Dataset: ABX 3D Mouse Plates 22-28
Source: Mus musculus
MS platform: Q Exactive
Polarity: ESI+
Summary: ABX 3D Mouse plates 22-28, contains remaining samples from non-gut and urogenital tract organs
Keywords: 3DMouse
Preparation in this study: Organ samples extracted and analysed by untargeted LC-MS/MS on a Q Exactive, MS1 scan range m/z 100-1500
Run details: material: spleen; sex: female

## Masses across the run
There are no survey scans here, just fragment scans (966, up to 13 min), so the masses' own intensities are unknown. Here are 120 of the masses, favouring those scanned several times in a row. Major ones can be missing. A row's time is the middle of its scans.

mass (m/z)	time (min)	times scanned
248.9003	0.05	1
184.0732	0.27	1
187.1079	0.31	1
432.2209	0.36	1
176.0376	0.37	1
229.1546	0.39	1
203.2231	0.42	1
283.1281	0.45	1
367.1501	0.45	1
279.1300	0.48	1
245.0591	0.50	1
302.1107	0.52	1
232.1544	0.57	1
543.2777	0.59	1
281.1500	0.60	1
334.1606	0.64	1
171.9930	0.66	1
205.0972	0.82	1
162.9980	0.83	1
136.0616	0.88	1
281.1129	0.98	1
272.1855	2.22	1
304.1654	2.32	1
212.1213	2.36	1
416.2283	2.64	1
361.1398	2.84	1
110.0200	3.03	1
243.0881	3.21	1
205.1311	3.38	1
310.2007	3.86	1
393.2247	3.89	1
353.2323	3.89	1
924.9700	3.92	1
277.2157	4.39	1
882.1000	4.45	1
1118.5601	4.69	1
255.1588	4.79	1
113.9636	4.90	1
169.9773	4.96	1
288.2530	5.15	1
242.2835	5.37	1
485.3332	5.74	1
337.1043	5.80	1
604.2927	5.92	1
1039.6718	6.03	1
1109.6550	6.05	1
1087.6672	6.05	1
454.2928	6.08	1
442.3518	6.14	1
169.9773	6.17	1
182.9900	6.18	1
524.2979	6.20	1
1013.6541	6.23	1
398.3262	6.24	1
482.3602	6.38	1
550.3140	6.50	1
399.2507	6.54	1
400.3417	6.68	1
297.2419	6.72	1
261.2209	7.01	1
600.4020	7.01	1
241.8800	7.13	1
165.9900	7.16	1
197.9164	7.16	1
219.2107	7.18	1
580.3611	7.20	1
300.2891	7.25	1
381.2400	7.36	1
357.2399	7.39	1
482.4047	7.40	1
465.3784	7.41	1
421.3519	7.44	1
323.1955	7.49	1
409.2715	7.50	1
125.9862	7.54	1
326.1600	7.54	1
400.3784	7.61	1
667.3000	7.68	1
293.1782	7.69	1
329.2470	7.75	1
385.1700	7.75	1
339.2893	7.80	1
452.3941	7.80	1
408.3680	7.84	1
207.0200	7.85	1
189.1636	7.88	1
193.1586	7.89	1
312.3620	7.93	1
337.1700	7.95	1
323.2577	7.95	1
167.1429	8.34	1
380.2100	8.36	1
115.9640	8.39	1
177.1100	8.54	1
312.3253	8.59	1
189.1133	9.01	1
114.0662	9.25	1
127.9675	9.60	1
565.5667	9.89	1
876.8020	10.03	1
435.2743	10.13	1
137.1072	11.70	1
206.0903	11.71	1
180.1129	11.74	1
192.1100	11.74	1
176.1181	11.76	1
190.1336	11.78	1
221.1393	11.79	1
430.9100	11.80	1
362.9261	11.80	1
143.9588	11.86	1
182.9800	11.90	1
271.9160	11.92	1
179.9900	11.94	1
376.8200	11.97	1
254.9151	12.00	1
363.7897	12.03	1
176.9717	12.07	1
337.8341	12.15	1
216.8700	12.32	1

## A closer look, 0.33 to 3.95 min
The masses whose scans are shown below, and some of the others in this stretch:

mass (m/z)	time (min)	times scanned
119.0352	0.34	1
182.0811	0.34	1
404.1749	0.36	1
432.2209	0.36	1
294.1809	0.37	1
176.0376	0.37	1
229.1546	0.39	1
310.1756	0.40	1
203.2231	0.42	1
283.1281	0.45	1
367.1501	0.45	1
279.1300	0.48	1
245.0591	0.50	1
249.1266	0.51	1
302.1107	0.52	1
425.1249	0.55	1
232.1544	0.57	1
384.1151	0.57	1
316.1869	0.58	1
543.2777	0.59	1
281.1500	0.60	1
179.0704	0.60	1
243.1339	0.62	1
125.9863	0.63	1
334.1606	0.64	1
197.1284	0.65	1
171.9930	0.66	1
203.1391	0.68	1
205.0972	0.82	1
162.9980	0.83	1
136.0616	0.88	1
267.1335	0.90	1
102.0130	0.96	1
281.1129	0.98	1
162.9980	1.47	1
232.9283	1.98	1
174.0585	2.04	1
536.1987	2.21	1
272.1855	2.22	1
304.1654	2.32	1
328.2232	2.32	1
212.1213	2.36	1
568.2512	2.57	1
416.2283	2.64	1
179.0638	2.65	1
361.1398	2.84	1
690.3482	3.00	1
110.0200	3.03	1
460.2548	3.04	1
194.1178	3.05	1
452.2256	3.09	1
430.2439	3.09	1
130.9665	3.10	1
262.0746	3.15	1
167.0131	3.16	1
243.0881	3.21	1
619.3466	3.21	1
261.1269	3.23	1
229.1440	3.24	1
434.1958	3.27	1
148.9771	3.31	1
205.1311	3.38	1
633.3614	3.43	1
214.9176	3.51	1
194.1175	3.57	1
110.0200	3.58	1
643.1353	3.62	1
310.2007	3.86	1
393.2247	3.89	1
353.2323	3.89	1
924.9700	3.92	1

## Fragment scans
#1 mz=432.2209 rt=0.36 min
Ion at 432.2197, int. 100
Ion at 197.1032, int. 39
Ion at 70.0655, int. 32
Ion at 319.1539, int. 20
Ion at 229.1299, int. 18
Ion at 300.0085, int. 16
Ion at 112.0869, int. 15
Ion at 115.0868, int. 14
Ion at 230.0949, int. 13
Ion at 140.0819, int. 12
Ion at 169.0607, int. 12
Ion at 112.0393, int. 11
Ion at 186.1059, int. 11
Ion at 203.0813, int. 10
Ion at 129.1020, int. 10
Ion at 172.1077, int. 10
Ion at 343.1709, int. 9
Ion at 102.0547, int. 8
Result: Small ions: 172.1077 C7H14N3O2+, 169.0607 C7H9N2O3+, 140.0819 C6H10N3O+, 129.1020 C6H13N2O+, 115.0868 C5H11N2O+, 112.0869 C5H10N3+, 112.0393 C5H6NO2+, 102.0547 C4H8NO2+, 70.0655 C4H8N+. Often a marker: 70.0655 (proline immonium); isomers are possible.

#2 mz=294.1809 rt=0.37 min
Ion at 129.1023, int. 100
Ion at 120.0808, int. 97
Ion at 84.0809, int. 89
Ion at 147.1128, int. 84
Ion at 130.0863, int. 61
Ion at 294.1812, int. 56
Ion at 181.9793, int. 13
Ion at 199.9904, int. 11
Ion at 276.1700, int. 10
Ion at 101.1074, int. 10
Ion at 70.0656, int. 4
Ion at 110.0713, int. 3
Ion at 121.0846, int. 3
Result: Likely phenylalanyllysine, NCCCCC(NC(=O)C(N)Cc1ccccc1)C(=O)O or a close isomer (C15H23N3O3, [M+H]+). (p = 0.73). Likely class: Carboxylic acids and derivatives.
Fragment ions:
- 70.0656 C4H8N+
- 84.0809 C5H10N+
- 101.1074 C5H13N2+
- 120.0808 C8H10N+
- 129.1023 C6H13N2O+
- 130.0863 C6H12NO2+
- 147.1128 C6H15N2O2+
- 276.1700 C15H22N3O2+ (loss of H2O)
- 294.1812 C15H24N3O3+ (precursor)

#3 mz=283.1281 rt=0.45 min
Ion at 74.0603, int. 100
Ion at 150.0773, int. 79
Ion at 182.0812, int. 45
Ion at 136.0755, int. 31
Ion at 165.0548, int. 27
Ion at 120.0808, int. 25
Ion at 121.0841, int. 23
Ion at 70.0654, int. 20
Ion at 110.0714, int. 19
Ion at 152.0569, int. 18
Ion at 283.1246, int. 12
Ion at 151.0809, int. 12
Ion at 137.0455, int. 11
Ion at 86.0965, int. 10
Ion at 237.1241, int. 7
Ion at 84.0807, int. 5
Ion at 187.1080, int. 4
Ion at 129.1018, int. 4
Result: [M+H]+ of C13H18N2O5; a weak lead is Thr-Tyr, CC(O)C(N)C(=O)NC(Cc1ccc(O)cc1)C(=O)O or something close to it. (p = 0.56). Likely class: Carboxylic acids and derivatives.
Fragment ions:
- 70.0654 C4H8N+
- 74.0603 C3H8NO+
- 84.0807 C5H10N+
- 86.0965 C5H12N+
- 120.0808 C8H10N+
- 136.0755 C8H10NO+
- 165.0548 C9H9O3+
- 182.0812 C9H12NO3+
- 187.1080 C8H15N2O3+ (loss of C5H4O2)
- 237.1241 C12H17N2O3+ (loss of CH2O2)

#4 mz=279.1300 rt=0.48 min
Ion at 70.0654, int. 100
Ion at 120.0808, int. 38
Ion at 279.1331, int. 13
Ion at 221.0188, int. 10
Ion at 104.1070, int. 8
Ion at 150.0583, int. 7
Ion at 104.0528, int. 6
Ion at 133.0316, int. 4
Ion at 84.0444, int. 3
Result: Small ions: 120.0808 C8H10N+, 104.1070 C5H14NO+, 70.0654 C4H8N+. Often a marker: 120.0808 (phenylalanine immonium), 70.0654 (proline immonium); isomers are possible.

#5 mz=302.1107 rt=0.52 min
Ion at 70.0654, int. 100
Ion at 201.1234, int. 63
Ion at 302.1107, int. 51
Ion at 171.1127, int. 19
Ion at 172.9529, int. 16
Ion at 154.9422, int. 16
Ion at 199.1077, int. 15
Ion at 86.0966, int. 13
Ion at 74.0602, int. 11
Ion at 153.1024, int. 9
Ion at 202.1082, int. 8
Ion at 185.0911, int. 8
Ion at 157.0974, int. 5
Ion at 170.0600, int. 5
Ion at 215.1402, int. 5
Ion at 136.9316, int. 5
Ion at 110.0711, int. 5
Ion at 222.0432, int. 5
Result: Likely Phe-Gly-Gly, NC(Cc1ccccc1)C(=O)NCC(=O)NCC(=O)O or a close isomer (C13H17N3O4, [M+Na]+). Another ion of the same compound would help confirm this. (p = 0.70).
Fragment ions:
- 70.0654 C4H8N+
- 74.0602 C3H8NO+
- 86.0966 C5H12N+
- 110.0711 C5H8N3+
- 153.1024 C8H13N2O+
- 157.0974 C7H13N2O2+
- 170.0600 C11H8NO+
- 171.1127 C8H15N2O2+
- 199.1077 C9H15N2O3+
- 202.1082 C9H16NO4+
- 302.1107 C13H17N3NaO4+ (precursor)

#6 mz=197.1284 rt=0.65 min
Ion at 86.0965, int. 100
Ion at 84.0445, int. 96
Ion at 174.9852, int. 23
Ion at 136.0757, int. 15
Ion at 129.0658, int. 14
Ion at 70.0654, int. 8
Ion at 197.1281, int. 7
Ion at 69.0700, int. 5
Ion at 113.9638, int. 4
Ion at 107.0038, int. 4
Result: Ion formula C10H17N2O2+; adduct and structure open. (p = 0.98). Likely class: Carboxylic acids and derivatives. May be an in-source fragment.
Fragment ions:
- 69.0700 C5H9+
- 70.0654 C4H8N+
- 84.0445 C4H6NO+
- 86.0965 C5H12N+
- 129.0658 C5H9N2O2+ (loss of C5H8)
- 136.0757 C8H10NO+ (loss of C2H7NO)
- 197.1281 C10H17N2O2+ (precursor)

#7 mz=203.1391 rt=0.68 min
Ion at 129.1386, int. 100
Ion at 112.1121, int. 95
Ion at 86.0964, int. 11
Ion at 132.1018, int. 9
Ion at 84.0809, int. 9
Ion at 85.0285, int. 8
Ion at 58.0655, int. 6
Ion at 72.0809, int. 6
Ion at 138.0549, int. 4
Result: Ion formula C9H19N2O3+; adduct and structure open. (p = 1.00).
Fragment ions:
- 58.0655 C3H8N+
- 72.0809 C4H10N+
- 84.0809 C5H10N+
- 85.0285 C4H5O2+
- 86.0964 C5H12N+
- 112.1121 C7H14N+ (loss of C2H5NO3)
- 129.1386 C7H17N2+ (loss of C2H2O3)
- 132.1018 C6H14NO2+ (loss of C3H5NO)

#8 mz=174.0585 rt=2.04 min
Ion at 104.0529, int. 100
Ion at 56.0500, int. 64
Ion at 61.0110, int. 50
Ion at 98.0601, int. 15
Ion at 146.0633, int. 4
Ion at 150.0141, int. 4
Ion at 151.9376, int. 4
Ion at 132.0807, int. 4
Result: Level 2: N-acetyl-dl-methionine | C7H13NO3S | [M+H-H2O]+ | CSCCC(NC(C)=O)C(=O)O No standard was run, so an isomer is possible. Belongs to Organic acids and derivatives / Carboxylic acids and derivatives.
Fragment ions:
- 56.0500 C3H6N+
- 61.0110 C2H5S+
- 98.0601 C5H8NO+ (loss of C2H4OS)
- 104.0529 C4H10NS+ (loss of C3H2O2)
- 146.0633 C6H12NOS+ (loss of CO)

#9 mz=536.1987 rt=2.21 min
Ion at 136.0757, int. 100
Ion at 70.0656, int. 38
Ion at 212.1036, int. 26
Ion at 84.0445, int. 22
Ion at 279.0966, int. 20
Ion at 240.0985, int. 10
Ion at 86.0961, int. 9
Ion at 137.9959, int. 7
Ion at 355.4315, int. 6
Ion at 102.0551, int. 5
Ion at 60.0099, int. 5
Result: C23H30N5O10+; most likely C23H29N5O10 as [M+H]+. No structure assigned. (p = 0.91). Likely class: Polypeptides.
Fragment ions:
- 70.0656 C4H8N+
- 84.0445 C4H6NO+
- 86.0961 C5H12N+
- 102.0551 C4H8NO2+
- 136.0757 C8H10NO+
- 212.1036 C9H14N3O3+
- 240.0985 C10H14N3O4+
Structure candidates for C23H29N5O10 [M+H]+, most likely first:
- NC(=O)CCC(NC(=O)C1CCC(=O)N1)C(=O)NC(Cc1ccc(O)cc1)C(=O)NC(CC(=O)O)C(=O)O (in silico) (0.14)
- not listed (0.86)

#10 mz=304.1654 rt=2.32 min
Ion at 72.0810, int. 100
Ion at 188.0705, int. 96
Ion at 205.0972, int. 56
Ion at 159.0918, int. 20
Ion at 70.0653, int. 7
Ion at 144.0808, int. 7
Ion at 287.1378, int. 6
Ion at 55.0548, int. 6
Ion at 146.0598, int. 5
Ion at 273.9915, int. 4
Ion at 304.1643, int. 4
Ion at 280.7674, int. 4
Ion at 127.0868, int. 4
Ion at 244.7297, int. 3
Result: Tentative: Val-trp (C16H21N3O3, [M+H]+), CC(C)C(N)C(=O)NC(Cc1c[nH]c2ccccc12)C(=O)O, or a close isomer. (Organic acids and derivatives / Carboxylic acids and derivatives).
Fragment ions:
- 55.0548 C4H7+
- 70.0653 C4H8N+
- 72.0810 C4H10N+
- 127.0868 C6H11N2O+
- 144.0808 C10H10N+
- 146.0598 C9H8NO+
- 159.0918 C10H11N2+
- 188.0705 C11H10NO2+
- 205.0972 C11H13N2O2+ (loss of C5H9NO)
- 304.1643 C16H22N3O3+ (precursor)

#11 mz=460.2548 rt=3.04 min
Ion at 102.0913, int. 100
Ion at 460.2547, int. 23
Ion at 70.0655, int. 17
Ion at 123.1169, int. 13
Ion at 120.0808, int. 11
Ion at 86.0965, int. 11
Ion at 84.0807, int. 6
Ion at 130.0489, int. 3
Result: Formula candidates: C22H38NO9+, score 0.33. Small ions: 123.1169 C9H15+, 120.0808 C8H10N+, 102.0913 C5H12NO+, 86.0965 C5H12N+, 84.0807 C5H10N+, 70.0655 C4H8N+. Often a marker: 70.0655 (proline immonium); isomers are possible.

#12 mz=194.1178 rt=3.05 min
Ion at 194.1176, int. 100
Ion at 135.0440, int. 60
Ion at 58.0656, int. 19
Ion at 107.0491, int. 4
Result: Tentatively (4-carboxyphenyl)methyl-trimethylazanium, C[N+](C)(C)Cc1ccc(C(=O)O)cc1 (C11H16NO2, [M]+). (p = 0.58).
Fragment ions:
- 58.0656 C3H8N+
- 107.0491 C7H7O+ (loss of C4H9NO)
- 135.0440 C8H7O2+ (loss of C3H9N)
- 194.1176 C11H16NO2+ (precursor)
Structure candidates for C11H16NO2 [M]+, most likely first:
- (4-carboxyphenyl)methyl-trimethylazanium, C[N+](C)(C)Cc1ccc(C(=O)O)cc1 (0.58)
- (3-carboxyphenyl)methyl-trimethylazanium, C[N+](C)(C)Cc1cccc(C(=O)O)c1 (0.06)
- not listed (0.36)

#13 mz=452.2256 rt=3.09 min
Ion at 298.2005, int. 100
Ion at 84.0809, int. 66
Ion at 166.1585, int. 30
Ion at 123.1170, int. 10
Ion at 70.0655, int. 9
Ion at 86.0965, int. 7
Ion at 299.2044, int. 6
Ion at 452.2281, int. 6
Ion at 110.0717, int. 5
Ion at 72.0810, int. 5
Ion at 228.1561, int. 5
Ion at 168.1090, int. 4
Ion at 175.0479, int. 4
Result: Tentatively COC(=O)CCC(=O)OCCN1C(C)(C)CC(OC(=O)CCC(=O)OC)CC1(C)C (C21H35NO8, [M+Na]+). (p = 0.51).
Fragment ions:
- 70.0655 C4H8N+
- 72.0810 C4H10N+
- 84.0809 C5H10N+
- 86.0965 C5H12N+
- 123.1170 C9H15+
- 166.1585 C11H20N+
- 228.1561 C10H23NNaO3+
- 298.2005 C16H28NO4+
- 452.2281 C21H35NNaO8+ (precursor)
Structure candidates for C21H35NO8 [M+Na]+, most likely first:
- COC(=O)CCC(=O)OCCN1C(C)(C)CC(OC(=O)CCC(=O)OC)CC1(C)C (0.51)
- not listed (0.49)

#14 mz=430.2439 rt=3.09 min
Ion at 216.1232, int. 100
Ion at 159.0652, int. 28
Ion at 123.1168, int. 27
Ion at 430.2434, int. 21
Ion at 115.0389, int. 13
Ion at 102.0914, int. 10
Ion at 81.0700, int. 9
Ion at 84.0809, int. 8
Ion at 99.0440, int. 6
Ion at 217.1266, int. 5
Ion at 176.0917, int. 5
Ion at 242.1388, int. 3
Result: Comes out with scan 13, and the two masses fit one molecule, C21H35NO8, as [M+Na]+ there and [M+H]+ here. [M+H]+ of C21H35NO8, probably COC(=O)CCC(=O)OCCN1C(C)(C)CC(OC(=O)CCC(=O)OC)CC1(C)C. (p = 0.78). Likely class: Carboxylic acids and derivatives.
Fragment ions:
- 81.0700 C6H9+
- 84.0809 C5H10N+ tetrahydropyridinium (piperidine type)
- 99.0440 C5H7O2+
- 102.0914 C5H12NO+
- 115.0389 C5H7O3+ (piece *C(=O)CCC(=O)OC)
- 123.1168 C9H15+
- 159.0652 C7H11O4+ (piece *CCOC(=O)CCC(=O)OC)
- 176.0917 C7H14NO4+
- 216.1232 C10H18NO4+
- 430.2434 C21H36NO8+ (precursor)
Structure candidates for C21H35NO8 [M+H]+, most likely first:
- COC(=O)CCC(=O)OCCN1C(C)(C)CC(OC(=O)CCC(=O)OC)CC1(C)C (0.78)
- not listed (0.22)

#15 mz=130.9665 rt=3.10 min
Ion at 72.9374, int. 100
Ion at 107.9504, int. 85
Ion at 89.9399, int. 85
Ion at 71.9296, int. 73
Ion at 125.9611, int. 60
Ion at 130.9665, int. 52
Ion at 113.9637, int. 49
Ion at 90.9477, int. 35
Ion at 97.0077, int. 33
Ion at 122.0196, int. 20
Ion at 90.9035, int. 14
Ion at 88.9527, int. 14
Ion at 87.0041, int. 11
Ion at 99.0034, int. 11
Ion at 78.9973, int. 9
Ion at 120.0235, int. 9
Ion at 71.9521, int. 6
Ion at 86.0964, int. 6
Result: Reads as iron adduct ion (FeC2H5NO2+). (p = 0.97)

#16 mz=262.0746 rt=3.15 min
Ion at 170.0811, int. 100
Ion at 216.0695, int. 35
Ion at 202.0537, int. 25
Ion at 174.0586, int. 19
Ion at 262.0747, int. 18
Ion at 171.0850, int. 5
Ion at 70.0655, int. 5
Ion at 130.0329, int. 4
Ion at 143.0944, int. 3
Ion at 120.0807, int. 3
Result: Tentative composition C10H16NO5S+. (p = 0.75). Likely class: Carboxylic acids and derivatives.
Fragment ions:
- 70.0655 C4H8N+
- 170.0811 C8H12NO3+ (loss of C2H4O2S)
- 174.0586 C7H12NO2S+ (loss of C3H4O3)
- 202.0537 C8H12NO3S+ (loss of C2H4O2)
- 216.0695 C9H14NO3S+ (loss of CH2O2)
- 262.0747 C10H16NO5S+ (precursor)

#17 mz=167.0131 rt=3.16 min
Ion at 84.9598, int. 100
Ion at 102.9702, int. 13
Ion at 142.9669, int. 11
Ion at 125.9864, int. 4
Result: Reads as calcium adduct ion (CaC5H7N2O2+). (p = 0.86)

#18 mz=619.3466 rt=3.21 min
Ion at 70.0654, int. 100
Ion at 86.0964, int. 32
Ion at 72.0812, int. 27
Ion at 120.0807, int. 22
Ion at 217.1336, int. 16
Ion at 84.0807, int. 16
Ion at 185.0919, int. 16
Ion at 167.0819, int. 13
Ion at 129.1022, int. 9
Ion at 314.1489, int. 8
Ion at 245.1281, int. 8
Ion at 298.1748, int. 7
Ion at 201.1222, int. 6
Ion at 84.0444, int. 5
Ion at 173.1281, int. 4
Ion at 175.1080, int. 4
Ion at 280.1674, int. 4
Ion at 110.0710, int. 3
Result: Tentative composition C30H47N6O8+. (p = 0.75).
Fragment ions:
- 70.0654 C4H8N+
- 72.0812 C4H10N+
- 84.0444 C4H6NO+
- 84.0807 C5H10N+
- 86.0964 C5H12N+
- 120.0807 C8H10N+
- 129.1022 C6H13N2O+
- 167.0819 C8H11N2O2+
- 173.1281 C8H17N2O2+
- 175.1080 C7H15N2O3+
- 185.0919 C8H13N2O3+
- 217.1336 C13H17N2O+
- 245.1281 C14H17N2O2+

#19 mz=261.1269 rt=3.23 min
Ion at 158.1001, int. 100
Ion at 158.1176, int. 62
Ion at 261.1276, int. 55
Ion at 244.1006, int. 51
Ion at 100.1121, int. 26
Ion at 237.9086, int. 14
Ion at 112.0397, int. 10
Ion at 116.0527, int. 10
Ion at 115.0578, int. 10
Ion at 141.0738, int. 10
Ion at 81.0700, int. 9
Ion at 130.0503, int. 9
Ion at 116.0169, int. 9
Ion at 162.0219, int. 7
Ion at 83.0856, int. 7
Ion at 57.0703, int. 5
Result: [M+H]+ of C11H20N2O3S; a weak lead is 2-[(2-pentyl-1,3-thiazolidine-4-carbonyl)amino]acetic acid, CCCCCC1NC(C(=O)NCC(=O)O)CS1 or something close to it. (p = 0.65). Likely class: Carboxylic acids and derivatives.
Fragment ions:
- 57.0703 C4H9+
- 81.0700 C6H9+
- 83.0856 C6H11+
- 100.1121 C6H14N+
- 112.0397 C5H6NO2+
- 115.0578 C6H11S+
- 116.0169 C4H6NOS+
- 116.0527 C5H10NS+
- 130.0503 C5H8NO3+
- 141.0738 C8H13S+
- 158.1001 C8H16NS+
- 158.1176 C8H16NO2+
- 162.0219 C5H8NO3S+ (loss of C6H13N)
- 244.1006 C11H18NO3S+ (loss of NH3)
- 261.1276 C11H21N2O3S+ (precursor)

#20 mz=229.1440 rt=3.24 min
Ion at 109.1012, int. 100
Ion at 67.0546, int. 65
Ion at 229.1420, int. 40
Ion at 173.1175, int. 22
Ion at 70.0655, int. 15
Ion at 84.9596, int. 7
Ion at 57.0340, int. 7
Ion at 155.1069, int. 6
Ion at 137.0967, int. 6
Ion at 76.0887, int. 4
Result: Small ions: 173.1175 C9H17O3+, 155.1069 C9H15O2+, 137.0967 C9H13O+, 109.1012 C8H13+, 70.0655 C4H8N+, 67.0546 C5H7+, 57.0340 C3H5O+. Often a marker: 70.0655 (proline immonium); isomers are possible.

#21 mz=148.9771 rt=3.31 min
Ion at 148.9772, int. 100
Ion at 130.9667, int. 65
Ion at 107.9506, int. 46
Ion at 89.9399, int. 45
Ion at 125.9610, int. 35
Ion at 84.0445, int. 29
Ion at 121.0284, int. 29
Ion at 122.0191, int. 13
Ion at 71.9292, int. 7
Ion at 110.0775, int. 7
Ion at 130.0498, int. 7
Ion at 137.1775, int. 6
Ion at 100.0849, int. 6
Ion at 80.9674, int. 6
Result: Reads as iron adduct ion (FeC2H7NO3+). (p = 0.97)

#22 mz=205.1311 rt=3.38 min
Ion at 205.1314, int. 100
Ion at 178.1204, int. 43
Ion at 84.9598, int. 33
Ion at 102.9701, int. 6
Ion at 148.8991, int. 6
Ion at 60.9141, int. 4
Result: Ion formula C10H18N2NaO+; adduct and structure open. A better scan would help confirm this.

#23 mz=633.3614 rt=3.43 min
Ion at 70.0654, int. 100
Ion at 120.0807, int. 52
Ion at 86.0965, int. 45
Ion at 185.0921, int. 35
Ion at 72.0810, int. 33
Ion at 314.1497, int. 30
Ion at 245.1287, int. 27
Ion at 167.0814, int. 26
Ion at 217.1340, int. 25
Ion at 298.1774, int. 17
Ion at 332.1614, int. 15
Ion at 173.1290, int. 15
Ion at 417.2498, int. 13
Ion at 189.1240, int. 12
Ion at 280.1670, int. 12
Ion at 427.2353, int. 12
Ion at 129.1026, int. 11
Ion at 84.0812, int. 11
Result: C31H49N6O8+; most likely C31H48N6O8 as [M+H]+. No structure assigned. (p = 0.92). Likely class: Polypeptides.
Fragment ions:
- 70.0654 C4H8N+
- 72.0810 C4H10N+
- 84.0812 C5H10N+
- 86.0965 C5H12N+
- 120.0807 C8H10N+
- 129.1026 C6H13N2O+
- 167.0814 C8H11N2O2+
- 173.1290 C8H17N2O2+
- 185.0921 C8H13N2O3+
- 189.1240 C8H17N2O3+
- 217.1340 C13H17N2O+
- 245.1287 C14H17N2O2+
- 280.1670 C16H24O4+•
- 314.1497 C17H20N3O3+
- 332.1614 C17H22N3O4+
Structure candidates for C31H48N6O8 [M+H]+, most likely first:
- CC(C)CC(NC(=O)C(CO)NC(=O)C1CCCN1C(=O)C(N)Cc1ccccc1)C(=O)NC(C(=O)NC(C)C(=O)O)C(C)C (in silico) (0.10)
- not listed (0.90)

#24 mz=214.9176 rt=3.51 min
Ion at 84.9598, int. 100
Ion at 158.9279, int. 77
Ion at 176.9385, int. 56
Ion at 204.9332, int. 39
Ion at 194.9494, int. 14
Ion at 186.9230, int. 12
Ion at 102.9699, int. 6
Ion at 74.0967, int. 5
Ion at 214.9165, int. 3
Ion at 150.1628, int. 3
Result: Likely inorganic or metal-containing ion. (p = 0.80)

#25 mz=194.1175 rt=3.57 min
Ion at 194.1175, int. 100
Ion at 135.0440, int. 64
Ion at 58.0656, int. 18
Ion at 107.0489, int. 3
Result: Tentatively (4-carboxyphenyl)methyl-trimethylazanium, C[N+](C)(C)Cc1ccc(C(=O)O)cc1 (C11H16NO2, [M]+). (p = 0.58).
Fragment ions:
- 58.0656 C3H8N+
- 107.0489 C7H7O+ (loss of C4H9NO)
- 135.0440 C8H7O2+ (loss of C3H9N)
- 194.1175 C11H16NO2+ (precursor)
Structure candidates for C11H16NO2 [M]+, most likely first:
- (4-carboxyphenyl)methyl-trimethylazanium, C[N+](C)(C)Cc1ccc(C(=O)O)cc1 (0.58)
- (3-carboxyphenyl)methyl-trimethylazanium, C[N+](C)(C)Cc1cccc(C(=O)O)c1 (0.06)
- not listed (0.36)

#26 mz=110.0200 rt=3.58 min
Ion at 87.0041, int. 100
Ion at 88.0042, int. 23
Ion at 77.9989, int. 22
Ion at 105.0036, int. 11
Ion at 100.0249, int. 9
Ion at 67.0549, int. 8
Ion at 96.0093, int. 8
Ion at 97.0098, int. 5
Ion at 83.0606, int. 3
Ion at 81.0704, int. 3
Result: Likely inorganic or metal-containing ion. (p = 0.91)

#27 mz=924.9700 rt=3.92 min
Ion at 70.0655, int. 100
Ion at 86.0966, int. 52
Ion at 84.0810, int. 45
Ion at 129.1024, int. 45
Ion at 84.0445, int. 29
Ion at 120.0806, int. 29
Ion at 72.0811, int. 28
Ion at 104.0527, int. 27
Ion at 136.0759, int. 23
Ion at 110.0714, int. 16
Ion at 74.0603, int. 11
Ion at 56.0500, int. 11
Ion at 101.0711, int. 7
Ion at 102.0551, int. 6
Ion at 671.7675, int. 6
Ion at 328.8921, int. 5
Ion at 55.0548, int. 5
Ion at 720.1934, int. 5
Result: Small ions: 136.0759 C8H10NO+, 129.1024 C6H13N2O+, 120.0806 C8H10N+, 110.0714 C5H8N3+, 102.0551 C4H8NO2+, 101.0711 C4H9N2O+, 86.0966 C5H12N+, 84.0810 C5H10N+, 84.0445 C4H6NO+, 74.0603 C3H8NO+, 72.0811 C4H10N+, 70.0655 C4H8N+, 56.0500 C3H6N+, 55.0548 C4H7+. Often a marker: 136.0759 (tyrosine immonium), 120.0806 (phenylalanine immonium), 110.0714 (histidine immonium); isomers are possible.

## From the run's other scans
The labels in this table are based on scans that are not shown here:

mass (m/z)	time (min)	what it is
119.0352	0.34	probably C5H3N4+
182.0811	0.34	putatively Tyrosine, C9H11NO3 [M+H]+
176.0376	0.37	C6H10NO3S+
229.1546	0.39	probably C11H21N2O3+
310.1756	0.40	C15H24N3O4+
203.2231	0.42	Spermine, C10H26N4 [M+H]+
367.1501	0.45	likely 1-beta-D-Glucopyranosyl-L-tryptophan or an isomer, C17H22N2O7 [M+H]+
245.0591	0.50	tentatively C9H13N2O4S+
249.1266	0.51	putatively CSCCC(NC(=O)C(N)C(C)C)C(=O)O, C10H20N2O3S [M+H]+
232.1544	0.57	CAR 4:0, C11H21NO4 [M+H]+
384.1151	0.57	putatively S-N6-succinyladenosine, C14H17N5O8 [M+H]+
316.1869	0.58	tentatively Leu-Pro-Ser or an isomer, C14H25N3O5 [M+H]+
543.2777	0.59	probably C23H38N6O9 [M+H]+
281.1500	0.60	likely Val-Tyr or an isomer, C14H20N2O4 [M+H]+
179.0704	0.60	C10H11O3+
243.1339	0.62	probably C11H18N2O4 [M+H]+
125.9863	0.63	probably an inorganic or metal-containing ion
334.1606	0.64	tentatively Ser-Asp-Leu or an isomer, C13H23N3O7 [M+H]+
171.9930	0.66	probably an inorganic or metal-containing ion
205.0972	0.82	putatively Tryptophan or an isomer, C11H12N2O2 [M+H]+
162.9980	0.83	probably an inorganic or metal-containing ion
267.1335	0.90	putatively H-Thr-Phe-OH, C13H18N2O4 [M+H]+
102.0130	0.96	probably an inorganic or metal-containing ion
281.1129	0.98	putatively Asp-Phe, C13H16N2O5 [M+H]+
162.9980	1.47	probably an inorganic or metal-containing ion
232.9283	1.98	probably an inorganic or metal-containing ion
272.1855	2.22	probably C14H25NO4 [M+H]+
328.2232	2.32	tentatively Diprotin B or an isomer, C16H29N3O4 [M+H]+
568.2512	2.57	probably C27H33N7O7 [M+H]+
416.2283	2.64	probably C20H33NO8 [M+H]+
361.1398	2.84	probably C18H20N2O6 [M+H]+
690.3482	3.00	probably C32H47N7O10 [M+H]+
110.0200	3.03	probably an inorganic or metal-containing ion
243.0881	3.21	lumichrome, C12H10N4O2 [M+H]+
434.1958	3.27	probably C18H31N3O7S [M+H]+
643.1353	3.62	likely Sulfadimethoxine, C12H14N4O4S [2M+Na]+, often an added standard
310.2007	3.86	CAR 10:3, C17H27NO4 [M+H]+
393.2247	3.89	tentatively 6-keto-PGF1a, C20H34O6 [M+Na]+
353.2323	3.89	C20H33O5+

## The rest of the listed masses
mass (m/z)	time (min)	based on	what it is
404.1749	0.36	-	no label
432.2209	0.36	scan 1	no label
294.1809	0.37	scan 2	likely phenylalanyllysine or an isomer, C15H23N3O3 [M+H]+
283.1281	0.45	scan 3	tentatively Thr-Tyr or an isomer, C13H18N2O5 [M+H]+
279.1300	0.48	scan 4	no label
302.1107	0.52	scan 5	likely Phe-Gly-Gly or an isomer, C13H17N3O4 [M+Na]+
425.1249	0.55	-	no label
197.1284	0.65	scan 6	C10H17N2O2+
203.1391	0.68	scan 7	C9H19N2O3+
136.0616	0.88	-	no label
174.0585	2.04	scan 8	putatively N-acetyl-dl-methionine, C7H13NO3S [M+H-H2O]+
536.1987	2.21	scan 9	probably C23H29N5O10 [M+H]+
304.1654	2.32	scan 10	tentatively Val-trp or an isomer, C16H21N3O3 [M+H]+
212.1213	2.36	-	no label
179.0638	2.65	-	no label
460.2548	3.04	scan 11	no label
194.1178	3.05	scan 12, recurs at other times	tentatively (4-carboxyphenyl)methyl-trimethylazanium, C11H16NO2 [M]+, usually a lab contaminant (perhaps background, or a peak's tail)
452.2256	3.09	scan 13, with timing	probably [M+Na]+ of the molecule that gives 430.2439 (C21H35NO8), usually a lab contaminant
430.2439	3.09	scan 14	likely COC(=O)CCC(=O)OCCN1C(C)(C)CC(OC(=O)CCC(=O)OC)CC1(C)C, C21H35NO8 [M+H]+, usually a lab contaminant
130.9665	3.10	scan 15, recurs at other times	probably an iron adduct ion (perhaps background, or a peak's tail)
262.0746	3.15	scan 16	tentatively C10H16NO5S+
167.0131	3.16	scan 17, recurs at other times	probably a calcium adduct ion (perhaps background, or a peak's tail)
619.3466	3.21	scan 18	tentatively C30H47N6O8+
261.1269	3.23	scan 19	tentatively 2-[(2-pentyl-1,3-thiazolidine-4-carbonyl)amino]acetic acid or an isomer, C11H20N2O3S [M+H]+
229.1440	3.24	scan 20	no label
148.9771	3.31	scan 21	probably an iron adduct ion
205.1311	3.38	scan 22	probably C10H18N2NaO+
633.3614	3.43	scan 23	probably C31H48N6O8 [M+H]+
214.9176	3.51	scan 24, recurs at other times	probably an inorganic or metal-containing ion (perhaps background, or a peak's tail)
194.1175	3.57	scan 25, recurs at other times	tentatively (4-carboxyphenyl)methyl-trimethylazanium, C11H16NO2 [M]+, usually a lab contaminant (perhaps background, or a peak's tail)
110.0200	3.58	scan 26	probably an inorganic or metal-containing ion
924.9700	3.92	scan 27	no label

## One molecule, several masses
- At 3.09 min, 2 masses probably come from one molecule, likely COC(=O)CCC(=O)OCCN1C(C)(C)CC(OC(=O)CCC(=O)OC)CC1(C)C (C21H35NO8), usually a lab contaminant: 430.2439 [M+H]+ and 452.2256 [M+Na]+.